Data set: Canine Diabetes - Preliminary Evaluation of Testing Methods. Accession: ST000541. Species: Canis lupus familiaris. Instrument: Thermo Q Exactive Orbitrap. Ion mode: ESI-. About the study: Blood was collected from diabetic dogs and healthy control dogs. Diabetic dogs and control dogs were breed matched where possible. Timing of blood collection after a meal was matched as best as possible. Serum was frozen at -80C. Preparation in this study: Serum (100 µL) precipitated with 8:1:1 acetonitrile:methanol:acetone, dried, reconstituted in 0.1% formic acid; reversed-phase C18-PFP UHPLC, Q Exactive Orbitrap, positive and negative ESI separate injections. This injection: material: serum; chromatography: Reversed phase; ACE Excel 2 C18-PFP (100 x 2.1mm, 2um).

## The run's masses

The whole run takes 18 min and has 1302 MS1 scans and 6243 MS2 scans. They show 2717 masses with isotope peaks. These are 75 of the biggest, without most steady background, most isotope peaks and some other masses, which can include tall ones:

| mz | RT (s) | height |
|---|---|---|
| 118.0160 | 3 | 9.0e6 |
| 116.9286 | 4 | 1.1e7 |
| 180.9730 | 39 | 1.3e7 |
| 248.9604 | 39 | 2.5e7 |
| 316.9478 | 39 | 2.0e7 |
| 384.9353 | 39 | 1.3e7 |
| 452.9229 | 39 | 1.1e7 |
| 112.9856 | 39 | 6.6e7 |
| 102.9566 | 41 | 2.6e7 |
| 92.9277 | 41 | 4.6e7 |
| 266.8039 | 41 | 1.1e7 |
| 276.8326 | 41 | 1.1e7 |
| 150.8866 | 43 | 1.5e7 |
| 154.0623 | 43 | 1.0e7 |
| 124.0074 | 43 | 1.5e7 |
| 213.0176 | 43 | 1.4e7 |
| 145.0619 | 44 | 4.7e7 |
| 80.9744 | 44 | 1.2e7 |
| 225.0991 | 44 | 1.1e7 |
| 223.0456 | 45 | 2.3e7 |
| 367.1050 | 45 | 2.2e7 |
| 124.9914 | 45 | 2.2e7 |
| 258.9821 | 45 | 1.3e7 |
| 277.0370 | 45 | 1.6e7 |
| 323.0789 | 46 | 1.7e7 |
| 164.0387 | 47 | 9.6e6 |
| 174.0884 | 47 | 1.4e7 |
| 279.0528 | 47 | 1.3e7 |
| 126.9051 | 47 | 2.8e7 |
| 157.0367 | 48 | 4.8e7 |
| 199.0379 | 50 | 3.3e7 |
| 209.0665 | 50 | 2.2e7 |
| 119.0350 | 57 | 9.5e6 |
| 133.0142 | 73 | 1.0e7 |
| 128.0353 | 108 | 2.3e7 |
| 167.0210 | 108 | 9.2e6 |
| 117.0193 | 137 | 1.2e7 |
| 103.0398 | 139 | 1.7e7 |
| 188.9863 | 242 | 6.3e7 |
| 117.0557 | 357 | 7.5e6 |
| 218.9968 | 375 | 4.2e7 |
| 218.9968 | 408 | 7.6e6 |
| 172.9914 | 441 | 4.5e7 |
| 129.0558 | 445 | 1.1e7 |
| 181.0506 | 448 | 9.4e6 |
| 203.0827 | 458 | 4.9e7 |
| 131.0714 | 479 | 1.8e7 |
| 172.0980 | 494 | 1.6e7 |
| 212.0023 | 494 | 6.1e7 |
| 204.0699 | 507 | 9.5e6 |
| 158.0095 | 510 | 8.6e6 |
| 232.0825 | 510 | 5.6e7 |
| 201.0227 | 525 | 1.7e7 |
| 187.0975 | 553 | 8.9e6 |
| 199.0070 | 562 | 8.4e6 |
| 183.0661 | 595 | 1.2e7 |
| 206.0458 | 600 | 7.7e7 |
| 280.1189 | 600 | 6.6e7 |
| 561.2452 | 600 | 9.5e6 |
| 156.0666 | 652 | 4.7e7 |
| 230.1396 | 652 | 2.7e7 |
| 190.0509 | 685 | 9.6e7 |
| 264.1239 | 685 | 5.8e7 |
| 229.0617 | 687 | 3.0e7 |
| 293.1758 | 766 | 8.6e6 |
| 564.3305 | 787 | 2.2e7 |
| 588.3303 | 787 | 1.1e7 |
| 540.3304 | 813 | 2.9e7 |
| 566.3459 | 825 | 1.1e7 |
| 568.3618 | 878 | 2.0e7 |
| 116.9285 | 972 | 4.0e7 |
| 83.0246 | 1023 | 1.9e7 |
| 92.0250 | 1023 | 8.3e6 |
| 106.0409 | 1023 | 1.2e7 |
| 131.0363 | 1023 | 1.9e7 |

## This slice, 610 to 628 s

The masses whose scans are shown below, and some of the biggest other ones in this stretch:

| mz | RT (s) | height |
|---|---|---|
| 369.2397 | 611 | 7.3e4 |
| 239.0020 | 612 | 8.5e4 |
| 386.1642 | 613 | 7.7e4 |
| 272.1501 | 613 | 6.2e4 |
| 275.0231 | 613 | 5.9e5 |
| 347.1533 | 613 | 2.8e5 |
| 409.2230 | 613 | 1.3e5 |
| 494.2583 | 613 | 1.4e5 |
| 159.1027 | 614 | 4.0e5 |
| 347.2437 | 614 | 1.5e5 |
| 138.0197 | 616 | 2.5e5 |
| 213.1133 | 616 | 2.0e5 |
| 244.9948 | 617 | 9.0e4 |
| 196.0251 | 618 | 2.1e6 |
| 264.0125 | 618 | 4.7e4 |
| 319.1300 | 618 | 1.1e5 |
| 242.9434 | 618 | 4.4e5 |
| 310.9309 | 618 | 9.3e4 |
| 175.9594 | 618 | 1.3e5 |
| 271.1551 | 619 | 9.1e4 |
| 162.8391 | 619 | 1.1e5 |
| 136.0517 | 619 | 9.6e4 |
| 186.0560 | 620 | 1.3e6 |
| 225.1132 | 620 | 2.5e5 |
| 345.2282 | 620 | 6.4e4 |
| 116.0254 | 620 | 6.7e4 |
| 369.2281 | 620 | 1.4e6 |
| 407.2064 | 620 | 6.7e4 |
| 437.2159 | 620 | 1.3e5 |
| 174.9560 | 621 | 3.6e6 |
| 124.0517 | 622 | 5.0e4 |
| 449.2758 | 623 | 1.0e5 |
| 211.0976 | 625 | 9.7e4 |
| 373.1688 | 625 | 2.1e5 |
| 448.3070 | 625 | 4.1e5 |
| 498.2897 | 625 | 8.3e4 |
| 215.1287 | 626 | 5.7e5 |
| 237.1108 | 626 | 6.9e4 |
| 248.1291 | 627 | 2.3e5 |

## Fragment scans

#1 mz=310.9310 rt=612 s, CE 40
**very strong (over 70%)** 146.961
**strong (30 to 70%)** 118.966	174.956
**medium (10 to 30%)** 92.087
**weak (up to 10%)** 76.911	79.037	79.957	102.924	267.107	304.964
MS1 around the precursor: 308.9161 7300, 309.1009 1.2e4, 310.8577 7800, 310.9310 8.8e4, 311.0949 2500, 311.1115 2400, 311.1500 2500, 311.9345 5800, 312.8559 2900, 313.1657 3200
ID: Likely inorganic or metal-containing ion. Estimated probability 0.80.

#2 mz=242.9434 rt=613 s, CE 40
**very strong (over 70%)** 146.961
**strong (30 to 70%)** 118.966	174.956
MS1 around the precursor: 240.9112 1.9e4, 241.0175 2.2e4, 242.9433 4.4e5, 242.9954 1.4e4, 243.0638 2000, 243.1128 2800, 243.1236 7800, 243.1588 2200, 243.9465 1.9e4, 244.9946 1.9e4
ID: Likely inorganic or metal-containing ion. Estimated probability 0.80.

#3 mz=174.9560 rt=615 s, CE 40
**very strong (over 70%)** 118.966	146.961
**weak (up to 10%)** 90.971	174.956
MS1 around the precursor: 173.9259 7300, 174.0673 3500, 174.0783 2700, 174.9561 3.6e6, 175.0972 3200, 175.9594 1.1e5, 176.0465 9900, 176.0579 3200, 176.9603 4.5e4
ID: Likely calcium adduct ion: CaC3H3O6-. Estimated probability 0.89.

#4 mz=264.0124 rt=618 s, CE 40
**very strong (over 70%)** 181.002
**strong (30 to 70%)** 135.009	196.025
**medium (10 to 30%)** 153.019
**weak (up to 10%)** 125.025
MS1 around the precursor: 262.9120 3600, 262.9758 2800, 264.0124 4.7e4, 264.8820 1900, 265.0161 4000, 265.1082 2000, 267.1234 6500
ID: [M-H+HCOONa]- of C8H7NO5; best candidate, uncertain: 5-Nitrovanillin, COc1cc(C=O)cc([N+](=O)[O-])c1O. This ion alone may not settle the call. Estimated probability 0.67.
Fragment ions:
  125.025: C6H5O3-
  153.019: C7H5O4-
  196.025: C8H6NO5- (CHNaO2 lost)

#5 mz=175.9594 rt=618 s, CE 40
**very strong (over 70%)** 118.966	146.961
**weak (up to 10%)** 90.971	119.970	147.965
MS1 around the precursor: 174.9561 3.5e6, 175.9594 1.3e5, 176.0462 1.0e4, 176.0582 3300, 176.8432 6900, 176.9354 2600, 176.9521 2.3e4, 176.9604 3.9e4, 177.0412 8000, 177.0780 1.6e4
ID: Likely inorganic or metal-containing ion. Estimated probability 0.80.

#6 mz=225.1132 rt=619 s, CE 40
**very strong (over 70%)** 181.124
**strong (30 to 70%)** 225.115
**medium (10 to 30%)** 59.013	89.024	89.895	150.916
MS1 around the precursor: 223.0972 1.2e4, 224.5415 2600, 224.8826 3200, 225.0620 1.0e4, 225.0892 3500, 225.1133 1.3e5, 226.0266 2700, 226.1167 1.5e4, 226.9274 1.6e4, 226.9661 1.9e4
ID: C12H17O4-; most likely C12H18O4 as [M-H]-. No structure assigned. Estimated probability 0.84.
Fragment ions:
  59.013: C2H3O2-
  89.024: C3H5O3-
  181.124: C11H17O2- (CO2 lost)
  225.115: C12H17O4- precursor

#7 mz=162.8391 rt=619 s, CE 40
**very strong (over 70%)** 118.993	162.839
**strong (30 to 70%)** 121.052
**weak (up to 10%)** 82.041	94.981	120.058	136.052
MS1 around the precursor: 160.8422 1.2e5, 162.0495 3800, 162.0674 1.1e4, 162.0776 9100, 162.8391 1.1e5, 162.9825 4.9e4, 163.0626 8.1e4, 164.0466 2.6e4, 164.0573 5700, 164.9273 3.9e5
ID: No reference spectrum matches. No formula scored well. The spectrum may be mixed.

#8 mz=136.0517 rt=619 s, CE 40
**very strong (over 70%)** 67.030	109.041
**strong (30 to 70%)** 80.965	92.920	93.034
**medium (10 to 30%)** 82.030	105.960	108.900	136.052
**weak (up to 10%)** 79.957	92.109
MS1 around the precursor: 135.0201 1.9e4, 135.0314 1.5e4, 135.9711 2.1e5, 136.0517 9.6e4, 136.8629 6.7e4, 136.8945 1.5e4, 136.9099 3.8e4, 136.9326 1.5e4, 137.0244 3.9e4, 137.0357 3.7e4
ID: C6H6N3O-; most likely C6H7N3O as [M-H]-. No structure assigned. Estimated probability 0.76. The spectrum may be mixed.
Fragment ions:
  67.030: C3H3N2- (C3H3NO lost)
  82.030: C4H4NO- (C2H2N2 lost)
  109.041: C5H5N2O- (HCN lost)
  136.052: C6H6N3O- precursor

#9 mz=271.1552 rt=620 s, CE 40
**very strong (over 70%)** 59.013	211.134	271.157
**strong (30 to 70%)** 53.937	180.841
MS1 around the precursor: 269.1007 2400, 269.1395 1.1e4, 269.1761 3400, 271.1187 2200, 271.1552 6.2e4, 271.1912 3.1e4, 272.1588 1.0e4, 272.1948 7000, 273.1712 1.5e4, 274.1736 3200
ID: Tentative composition C14H23O5-. Estimated probability 0.90.
Fragment ions:
  59.013: C2H3O2-
  211.134: C12H19O3- (C2H4O2 lost)
  271.157: C14H23O5- precursor

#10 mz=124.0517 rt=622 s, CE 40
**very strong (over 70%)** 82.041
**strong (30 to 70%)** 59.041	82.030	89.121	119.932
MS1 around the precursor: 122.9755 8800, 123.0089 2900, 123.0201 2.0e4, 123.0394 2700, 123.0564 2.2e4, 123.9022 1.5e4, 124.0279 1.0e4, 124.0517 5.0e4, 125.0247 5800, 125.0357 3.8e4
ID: C5H6N3O-; most likely C5H7N3O as [M-H]-. No structure assigned.

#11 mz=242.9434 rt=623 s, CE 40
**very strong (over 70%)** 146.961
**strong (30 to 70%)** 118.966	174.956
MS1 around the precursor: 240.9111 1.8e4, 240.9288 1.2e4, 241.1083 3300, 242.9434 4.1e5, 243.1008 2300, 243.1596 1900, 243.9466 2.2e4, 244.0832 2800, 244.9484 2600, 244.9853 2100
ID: Likely inorganic or metal-containing ion. This scan alone may not settle the call. Estimated probability 0.78.

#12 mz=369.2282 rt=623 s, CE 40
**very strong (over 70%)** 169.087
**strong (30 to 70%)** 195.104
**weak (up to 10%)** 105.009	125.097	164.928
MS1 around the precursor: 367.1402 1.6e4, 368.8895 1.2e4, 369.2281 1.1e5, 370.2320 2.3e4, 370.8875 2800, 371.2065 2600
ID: Likely TXB2, CCCCCC(O)C=CC1OC(O)CC(O)C1CC=CCCCC(=O)O (C20H34O6, [M-H]-). Estimated probability 0.83.
Fragment ions:
  125.097: C8H13O- from *C=CC(O)CCCCC
  169.087: C9H13O3-
Structure candidates for C20H34O6 [M-H]-, most likely first:
  TXB2, CCCCCC(O)C=CC1OC(O)CC(O)C1CC=CCCCC(=O)O: 0.83
  something else: 0.17

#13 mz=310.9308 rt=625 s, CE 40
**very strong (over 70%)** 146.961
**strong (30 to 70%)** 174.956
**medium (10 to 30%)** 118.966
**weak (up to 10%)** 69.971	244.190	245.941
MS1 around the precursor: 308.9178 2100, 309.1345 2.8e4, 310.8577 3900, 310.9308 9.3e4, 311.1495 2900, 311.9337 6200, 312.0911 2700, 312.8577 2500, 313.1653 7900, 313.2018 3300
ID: Likely inorganic or metal-containing ion. Estimated probability 0.80.

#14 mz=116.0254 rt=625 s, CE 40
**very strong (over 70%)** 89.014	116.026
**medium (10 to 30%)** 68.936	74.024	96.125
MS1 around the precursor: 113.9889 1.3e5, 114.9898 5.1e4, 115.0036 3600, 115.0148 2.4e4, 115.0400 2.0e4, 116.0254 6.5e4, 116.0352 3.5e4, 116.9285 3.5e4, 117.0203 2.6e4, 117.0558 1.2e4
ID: C6H2N3-; most likely C6H3N3 as [M-H]-. No structure assigned. Estimated probability 0.88.

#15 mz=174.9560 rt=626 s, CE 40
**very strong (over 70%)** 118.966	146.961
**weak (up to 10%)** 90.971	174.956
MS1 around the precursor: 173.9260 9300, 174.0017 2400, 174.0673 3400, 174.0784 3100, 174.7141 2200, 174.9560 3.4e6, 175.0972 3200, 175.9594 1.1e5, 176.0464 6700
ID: Likely calcium adduct ion: CaC3H3O6-. Estimated probability 0.89.

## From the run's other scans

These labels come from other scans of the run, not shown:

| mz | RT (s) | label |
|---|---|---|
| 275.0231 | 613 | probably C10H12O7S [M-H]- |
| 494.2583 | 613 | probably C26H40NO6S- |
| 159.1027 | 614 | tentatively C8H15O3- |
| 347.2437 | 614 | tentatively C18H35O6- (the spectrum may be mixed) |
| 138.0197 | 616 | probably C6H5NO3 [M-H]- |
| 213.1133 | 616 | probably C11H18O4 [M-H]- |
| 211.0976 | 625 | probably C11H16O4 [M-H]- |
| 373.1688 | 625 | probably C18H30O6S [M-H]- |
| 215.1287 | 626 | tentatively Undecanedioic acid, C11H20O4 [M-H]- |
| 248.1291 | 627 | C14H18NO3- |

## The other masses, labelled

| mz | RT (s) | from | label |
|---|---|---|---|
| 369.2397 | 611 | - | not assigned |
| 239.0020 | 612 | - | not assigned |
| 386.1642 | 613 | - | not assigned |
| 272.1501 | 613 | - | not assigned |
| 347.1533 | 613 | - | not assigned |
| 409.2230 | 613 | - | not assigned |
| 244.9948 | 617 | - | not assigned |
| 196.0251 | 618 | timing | probably [M-H]- of the molecule that gives 264.0125 (tentatively 5-Nitrovanillin) |
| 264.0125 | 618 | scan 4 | tentatively 5-Nitrovanillin, C8H7NO5 [M-H+HCOONa]- |
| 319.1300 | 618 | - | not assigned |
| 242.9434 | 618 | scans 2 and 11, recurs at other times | probably an inorganic or metal-containing ion (perhaps background, or a peak's tail) |
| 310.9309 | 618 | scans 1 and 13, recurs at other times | probably an inorganic or metal-containing ion (perhaps background, or a peak's tail) |
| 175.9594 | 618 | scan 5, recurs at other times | probably an inorganic or metal-containing ion (perhaps background, or a peak's tail) |
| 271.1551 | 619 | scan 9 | tentatively C14H23O5- |
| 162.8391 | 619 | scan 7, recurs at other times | not assigned (perhaps background, or a peak's tail) |
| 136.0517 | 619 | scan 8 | probably C6H7N3O [M-H]- (the spectrum may be mixed) |
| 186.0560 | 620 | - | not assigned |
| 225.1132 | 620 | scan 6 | probably C12H18O4 [M-H]- |
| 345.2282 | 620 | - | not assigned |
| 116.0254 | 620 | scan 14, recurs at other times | probably C6H3N3 [M-H]- (perhaps background, or a peak's tail) |
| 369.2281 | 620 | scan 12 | likely TXB2, C20H34O6 [M-H]- |
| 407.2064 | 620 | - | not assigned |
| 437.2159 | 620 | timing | probably [M-H+HCOONa]- of the molecule that gives 369.2281 (likely TXB2) |
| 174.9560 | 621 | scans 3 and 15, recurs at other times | probably a calcium adduct ion (perhaps background, or a peak's tail) |
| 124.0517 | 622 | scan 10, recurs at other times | probably C5H7N3O [M-H]- (perhaps background, or a peak's tail) |
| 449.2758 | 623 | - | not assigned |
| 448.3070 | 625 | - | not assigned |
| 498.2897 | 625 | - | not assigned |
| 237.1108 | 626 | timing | probably [M+Na-2H]- of the molecule that gives 215.1287 (tentatively Undecanedioic acid) |

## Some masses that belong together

- At 618 s, 2 masses probably come from one molecule, tentatively 5-Nitrovanillin (C8H7NO5): 264.0125 [M-H+HCOONa]- and 196.0251 [M-H]-.
- At 620 s, 2 masses probably come from one molecule, likely TXB2 (C20H34O6): 369.2281 [M-H]- and 437.2159 [M-H+HCOONa]-.
- At 626 s, 2 masses probably come from one molecule, tentatively Undecanedioic acid (C11H20O4): 215.1287 [M-H]- and 237.1108 [M+Na-2H]-.